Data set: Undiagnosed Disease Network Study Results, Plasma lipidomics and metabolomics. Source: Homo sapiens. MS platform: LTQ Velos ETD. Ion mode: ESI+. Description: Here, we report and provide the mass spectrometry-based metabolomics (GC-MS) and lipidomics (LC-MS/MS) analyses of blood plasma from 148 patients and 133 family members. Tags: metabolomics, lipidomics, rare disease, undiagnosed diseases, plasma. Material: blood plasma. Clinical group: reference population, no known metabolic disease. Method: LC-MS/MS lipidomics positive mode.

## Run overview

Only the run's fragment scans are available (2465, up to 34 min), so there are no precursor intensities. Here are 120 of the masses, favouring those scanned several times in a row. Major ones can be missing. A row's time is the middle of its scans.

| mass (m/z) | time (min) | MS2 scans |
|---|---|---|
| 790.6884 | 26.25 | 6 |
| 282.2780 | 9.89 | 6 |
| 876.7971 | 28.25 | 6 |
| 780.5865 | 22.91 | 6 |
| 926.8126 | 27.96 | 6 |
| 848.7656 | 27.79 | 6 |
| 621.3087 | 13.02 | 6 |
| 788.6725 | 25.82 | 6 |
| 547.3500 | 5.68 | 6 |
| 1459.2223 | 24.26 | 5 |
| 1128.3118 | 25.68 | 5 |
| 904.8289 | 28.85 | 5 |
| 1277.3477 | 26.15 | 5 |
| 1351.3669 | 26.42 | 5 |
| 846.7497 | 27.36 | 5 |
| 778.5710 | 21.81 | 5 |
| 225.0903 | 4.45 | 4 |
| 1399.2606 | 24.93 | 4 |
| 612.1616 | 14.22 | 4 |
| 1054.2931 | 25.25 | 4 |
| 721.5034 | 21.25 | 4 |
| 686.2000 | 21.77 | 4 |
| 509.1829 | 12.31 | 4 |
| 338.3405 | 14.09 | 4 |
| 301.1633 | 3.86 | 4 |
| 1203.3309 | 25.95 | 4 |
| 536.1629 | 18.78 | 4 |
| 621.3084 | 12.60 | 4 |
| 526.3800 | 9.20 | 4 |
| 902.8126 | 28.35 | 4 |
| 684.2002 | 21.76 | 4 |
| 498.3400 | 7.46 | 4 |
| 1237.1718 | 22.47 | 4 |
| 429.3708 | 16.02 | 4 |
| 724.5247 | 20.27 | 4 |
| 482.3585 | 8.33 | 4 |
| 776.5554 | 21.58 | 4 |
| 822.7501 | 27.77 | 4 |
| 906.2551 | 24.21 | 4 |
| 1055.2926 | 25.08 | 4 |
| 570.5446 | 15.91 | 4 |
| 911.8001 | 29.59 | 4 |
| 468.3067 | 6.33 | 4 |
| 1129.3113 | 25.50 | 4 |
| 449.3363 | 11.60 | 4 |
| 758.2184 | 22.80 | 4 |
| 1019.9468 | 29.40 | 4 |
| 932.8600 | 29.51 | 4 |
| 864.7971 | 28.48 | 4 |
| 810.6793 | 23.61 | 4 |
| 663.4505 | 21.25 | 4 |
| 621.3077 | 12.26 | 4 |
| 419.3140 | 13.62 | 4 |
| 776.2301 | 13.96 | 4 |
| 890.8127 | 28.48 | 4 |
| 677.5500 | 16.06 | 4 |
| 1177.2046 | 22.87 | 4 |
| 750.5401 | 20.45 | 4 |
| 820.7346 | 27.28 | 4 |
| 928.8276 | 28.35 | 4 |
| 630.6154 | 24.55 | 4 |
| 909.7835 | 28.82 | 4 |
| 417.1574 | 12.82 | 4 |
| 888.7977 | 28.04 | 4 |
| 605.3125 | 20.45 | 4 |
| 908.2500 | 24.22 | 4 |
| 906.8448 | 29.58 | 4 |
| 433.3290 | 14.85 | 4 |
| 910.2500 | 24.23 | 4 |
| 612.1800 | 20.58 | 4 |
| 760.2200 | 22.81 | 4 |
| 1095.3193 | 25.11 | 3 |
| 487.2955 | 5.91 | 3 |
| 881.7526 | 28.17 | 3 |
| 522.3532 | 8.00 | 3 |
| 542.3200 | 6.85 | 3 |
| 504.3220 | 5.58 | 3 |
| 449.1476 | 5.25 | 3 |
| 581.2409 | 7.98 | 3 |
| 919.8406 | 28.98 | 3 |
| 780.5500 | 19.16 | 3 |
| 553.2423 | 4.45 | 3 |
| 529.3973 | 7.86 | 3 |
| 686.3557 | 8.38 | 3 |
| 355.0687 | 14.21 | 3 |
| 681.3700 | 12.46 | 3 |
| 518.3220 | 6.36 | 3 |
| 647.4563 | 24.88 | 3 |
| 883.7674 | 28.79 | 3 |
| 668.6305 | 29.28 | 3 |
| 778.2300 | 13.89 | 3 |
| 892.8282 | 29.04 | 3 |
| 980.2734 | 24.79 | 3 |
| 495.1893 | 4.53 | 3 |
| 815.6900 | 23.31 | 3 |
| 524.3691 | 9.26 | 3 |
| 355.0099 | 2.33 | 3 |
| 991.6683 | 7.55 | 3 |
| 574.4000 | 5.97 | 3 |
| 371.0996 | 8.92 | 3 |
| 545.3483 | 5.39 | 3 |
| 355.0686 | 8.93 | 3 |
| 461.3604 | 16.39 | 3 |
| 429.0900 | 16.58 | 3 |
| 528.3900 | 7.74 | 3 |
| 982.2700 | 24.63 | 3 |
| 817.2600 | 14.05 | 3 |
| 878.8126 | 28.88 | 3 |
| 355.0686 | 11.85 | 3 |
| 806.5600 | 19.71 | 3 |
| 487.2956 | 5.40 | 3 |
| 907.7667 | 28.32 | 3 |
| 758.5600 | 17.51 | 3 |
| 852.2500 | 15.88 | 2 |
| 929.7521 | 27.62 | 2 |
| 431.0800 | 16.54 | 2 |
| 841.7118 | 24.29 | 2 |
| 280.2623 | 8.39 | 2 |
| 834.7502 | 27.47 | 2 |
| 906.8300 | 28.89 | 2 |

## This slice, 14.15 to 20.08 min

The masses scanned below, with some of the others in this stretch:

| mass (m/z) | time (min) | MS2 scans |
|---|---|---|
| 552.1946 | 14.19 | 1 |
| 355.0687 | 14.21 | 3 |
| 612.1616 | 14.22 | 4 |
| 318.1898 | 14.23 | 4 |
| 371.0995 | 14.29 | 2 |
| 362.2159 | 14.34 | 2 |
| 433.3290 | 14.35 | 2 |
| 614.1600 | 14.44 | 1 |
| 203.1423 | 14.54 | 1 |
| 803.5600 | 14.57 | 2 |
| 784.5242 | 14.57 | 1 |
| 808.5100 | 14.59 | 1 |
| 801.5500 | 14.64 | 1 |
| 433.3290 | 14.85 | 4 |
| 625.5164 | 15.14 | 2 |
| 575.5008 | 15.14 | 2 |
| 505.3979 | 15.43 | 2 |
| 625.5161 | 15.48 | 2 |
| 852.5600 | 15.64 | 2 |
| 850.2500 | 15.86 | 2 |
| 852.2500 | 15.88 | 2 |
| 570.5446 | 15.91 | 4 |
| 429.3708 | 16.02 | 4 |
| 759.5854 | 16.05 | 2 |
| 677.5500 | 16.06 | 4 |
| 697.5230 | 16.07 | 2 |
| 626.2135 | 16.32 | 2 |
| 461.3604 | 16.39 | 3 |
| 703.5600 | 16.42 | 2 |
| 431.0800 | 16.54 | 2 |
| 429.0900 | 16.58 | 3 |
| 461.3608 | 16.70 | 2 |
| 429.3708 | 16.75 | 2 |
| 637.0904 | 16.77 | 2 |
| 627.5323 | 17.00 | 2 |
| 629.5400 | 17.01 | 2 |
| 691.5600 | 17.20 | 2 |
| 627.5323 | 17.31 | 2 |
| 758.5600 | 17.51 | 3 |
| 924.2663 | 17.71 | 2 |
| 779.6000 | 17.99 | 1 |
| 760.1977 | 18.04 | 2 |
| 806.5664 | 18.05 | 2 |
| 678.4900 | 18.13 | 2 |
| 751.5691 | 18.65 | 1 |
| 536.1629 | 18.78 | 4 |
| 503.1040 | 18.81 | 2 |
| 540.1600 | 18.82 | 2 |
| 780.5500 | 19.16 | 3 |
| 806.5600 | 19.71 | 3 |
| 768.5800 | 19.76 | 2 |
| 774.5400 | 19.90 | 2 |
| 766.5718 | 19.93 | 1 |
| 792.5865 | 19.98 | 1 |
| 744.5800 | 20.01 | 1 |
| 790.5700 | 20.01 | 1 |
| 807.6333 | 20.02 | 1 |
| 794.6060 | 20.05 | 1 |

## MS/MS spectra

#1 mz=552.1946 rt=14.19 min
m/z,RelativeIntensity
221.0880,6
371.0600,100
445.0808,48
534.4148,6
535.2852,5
Likely siloxane background ion. A better scan would help confirm this.

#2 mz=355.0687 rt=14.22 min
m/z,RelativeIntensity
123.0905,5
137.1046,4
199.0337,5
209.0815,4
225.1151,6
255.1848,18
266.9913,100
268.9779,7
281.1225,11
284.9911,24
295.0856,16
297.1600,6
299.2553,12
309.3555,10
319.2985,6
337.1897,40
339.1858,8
Likely siloxane background ion. A better scan would help confirm this.

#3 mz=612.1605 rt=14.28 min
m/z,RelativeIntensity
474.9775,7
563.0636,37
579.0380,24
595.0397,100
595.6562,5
Likely siloxane background ion. A better scan would help confirm this.

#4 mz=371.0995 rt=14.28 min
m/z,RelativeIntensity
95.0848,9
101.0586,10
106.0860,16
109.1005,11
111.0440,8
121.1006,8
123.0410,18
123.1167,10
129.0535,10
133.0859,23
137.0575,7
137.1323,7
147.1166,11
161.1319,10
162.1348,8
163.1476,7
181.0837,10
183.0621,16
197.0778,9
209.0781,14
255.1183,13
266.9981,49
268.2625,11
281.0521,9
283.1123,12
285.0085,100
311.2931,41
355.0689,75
Small ions: 163.1476 C12H19+, 161.1319 C12H17+, 147.1166 C11H15+, 137.1323 C10H17+, 133.0859 C6H13O3+, 123.1167 C9H15+, 121.1006 C9H13+, 111.0440 C6H7O2+, 109.1005 C8H13+, 106.0860 C4H12NO2+, 95.0848 C7H11+. Possible markers: 133.0859 (polyethylene glycol unit).

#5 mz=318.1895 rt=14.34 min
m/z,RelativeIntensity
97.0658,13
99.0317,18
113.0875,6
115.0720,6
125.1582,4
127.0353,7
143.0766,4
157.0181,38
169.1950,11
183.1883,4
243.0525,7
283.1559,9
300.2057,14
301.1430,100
Ion formula C15H28NO6+; adduct and structure open. A better scan would help confirm this. Some main peaks are unassigned, so the spectrum may be mixed.

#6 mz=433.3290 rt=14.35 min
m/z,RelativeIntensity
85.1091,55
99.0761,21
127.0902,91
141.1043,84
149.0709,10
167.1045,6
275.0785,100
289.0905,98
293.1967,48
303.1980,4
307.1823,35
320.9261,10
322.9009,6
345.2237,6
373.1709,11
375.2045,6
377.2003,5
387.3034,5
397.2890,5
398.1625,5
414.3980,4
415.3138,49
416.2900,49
Tentative composition C27H45O4+. Some main peaks are unassigned, so the spectrum may be mixed.

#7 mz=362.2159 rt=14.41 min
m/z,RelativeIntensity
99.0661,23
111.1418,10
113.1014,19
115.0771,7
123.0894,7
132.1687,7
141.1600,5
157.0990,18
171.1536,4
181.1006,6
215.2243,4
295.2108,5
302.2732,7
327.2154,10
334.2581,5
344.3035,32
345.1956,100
Ion formula C17H32NO7+; adduct and structure open. A better scan would help confirm this.

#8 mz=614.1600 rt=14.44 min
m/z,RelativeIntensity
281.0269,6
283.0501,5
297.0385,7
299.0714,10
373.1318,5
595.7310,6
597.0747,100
Likely siloxane background ion. A better scan would help confirm this.

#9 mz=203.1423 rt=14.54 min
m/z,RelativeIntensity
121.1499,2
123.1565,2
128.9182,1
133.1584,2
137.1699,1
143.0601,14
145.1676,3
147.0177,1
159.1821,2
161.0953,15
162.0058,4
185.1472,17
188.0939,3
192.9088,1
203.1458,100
Precursor loses C3H6 to 161.0953.

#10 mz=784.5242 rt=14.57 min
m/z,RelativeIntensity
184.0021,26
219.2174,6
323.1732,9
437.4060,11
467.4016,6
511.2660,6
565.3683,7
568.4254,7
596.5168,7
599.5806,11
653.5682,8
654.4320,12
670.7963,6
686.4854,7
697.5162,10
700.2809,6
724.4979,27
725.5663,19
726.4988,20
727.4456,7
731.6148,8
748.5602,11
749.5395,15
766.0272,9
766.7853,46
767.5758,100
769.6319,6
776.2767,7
Tentative composition C46H75NO7P+. A better scan would help confirm this.

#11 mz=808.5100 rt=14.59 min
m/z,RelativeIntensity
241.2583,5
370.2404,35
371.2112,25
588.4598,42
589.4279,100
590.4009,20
Tentative composition C48H69N3NaO6+. The selected precursor is its M+2 isotope peak.

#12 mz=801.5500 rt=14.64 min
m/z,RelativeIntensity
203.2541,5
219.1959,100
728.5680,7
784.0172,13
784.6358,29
Tentative composition C48H73N4O6+. A better scan would help confirm this.

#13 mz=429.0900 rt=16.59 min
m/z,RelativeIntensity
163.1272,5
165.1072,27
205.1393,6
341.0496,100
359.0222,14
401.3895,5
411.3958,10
Likely siloxane background ion. A better scan would help confirm this.

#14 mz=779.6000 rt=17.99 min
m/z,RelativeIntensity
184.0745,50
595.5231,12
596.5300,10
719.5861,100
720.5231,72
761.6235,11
Tentative composition C43H85N2NaO6P+.

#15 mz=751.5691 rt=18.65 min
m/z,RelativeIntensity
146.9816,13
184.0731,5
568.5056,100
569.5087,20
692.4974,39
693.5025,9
Likely formula C41H81N2O6P ([M+Na]+, ion C41H81N2NaO6P+).
Peak assignments:
- m/z 146.9816 C2H5NaO4P+
- m/z 692.4974 C38H72NNaO6P+

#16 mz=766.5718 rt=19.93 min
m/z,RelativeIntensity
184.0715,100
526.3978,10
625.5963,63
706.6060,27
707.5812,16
ether phosphatidylcholine; PC O-36:5; C44H80NO7P; [M+H]+.

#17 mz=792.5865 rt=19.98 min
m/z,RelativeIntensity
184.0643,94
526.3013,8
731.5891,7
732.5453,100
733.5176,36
Tentative composition C46H83NO7P+. A better scan would help confirm this.
Peak assignments:
- m/z 732.5453 C44H77O6P+•

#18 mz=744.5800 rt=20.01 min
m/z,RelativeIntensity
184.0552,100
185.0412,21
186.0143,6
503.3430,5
Tentative composition C42H81NO7P+. The selected precursor is its M+2 isotope peak.

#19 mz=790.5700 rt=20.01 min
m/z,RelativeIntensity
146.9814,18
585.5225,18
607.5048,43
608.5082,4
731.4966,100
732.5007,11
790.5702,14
Likely formula C44H82NO7P ([M+Na]+, ion C44H82NNaO7P+).
Peak assignments:
- m/z 146.9814 C2H5NaO4P+
- m/z 585.5225 C39H69O3+
- m/z 731.4966 C41H73NaO7P+
- m/z 790.5702 C44H82NNaO7P+ (precursor)

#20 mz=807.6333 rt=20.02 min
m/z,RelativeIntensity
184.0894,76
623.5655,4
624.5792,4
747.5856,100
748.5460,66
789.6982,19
Tentative composition C47H88N2O6P+. A better scan would help confirm this.

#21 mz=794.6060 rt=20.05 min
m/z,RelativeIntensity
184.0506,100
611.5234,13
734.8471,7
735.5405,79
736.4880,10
Tentative composition C46H85NO7P+. A better scan would help confirm this.

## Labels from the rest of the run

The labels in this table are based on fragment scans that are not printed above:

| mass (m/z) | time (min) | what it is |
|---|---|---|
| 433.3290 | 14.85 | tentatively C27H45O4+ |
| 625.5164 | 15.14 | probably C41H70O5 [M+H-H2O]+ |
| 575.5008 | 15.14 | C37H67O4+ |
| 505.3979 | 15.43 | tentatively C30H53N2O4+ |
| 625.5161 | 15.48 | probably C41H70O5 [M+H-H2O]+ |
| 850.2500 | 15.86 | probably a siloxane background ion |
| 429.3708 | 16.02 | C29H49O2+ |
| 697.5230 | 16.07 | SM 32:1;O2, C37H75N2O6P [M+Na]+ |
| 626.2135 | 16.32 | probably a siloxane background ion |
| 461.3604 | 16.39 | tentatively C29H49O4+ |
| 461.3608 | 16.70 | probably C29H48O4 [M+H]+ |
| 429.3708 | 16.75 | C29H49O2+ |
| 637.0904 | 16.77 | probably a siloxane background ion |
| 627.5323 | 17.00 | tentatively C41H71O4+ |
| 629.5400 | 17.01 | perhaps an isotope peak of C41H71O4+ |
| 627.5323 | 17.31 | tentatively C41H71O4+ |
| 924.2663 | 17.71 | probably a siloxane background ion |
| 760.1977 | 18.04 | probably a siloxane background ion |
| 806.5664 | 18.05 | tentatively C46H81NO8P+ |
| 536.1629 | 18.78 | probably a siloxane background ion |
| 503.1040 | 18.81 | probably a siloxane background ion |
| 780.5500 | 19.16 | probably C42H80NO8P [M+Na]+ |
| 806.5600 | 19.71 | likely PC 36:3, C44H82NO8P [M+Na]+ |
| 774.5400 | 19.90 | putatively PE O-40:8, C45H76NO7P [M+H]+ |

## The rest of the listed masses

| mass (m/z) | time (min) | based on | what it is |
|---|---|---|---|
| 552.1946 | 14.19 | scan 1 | probably a siloxane background ion |
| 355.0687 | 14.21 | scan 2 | probably a siloxane background ion |
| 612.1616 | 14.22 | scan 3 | probably a siloxane background ion |
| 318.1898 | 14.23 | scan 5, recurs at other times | probably C15H28NO6+ (the spectrum may be mixed) (perhaps background, or a peak's tail) |
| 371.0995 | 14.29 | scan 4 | unknown |
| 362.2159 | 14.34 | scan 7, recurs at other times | probably C17H32NO7+ (perhaps background, or a peak's tail) |
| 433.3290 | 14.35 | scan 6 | tentatively C27H45O4+ (the spectrum may be mixed) |
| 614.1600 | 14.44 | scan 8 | probably a siloxane background ion |
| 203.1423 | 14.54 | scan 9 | unknown |
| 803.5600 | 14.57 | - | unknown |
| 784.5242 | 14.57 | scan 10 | tentatively C46H75NO7P+ |
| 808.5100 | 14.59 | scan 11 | perhaps an isotope peak of C48H69N3NaO6+ |
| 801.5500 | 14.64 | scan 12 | tentatively C48H73N4O6+ |
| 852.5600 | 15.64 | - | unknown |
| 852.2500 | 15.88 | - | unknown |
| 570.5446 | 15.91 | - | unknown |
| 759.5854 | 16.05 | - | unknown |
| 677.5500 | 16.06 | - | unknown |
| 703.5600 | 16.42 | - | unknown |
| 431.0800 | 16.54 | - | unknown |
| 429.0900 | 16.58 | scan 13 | probably a siloxane background ion |
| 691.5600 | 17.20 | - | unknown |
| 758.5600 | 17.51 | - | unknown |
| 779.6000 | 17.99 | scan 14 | tentatively C43H85N2NaO6P+ |
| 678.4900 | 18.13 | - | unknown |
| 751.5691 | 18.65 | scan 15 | probably C41H81N2O6P [M+Na]+ |
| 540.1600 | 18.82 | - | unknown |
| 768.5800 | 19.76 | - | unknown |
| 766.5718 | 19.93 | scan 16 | PC O-36:5, C44H80NO7P [M+H]+ |
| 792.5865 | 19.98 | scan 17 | tentatively C46H83NO7P+ |
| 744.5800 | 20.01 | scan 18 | perhaps an isotope peak of C42H81NO7P+ |
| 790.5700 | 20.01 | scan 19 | probably C44H82NO7P [M+Na]+ |
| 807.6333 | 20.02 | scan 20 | tentatively C47H88N2O6P+ |
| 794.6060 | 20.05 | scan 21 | tentatively C46H85NO7P+ |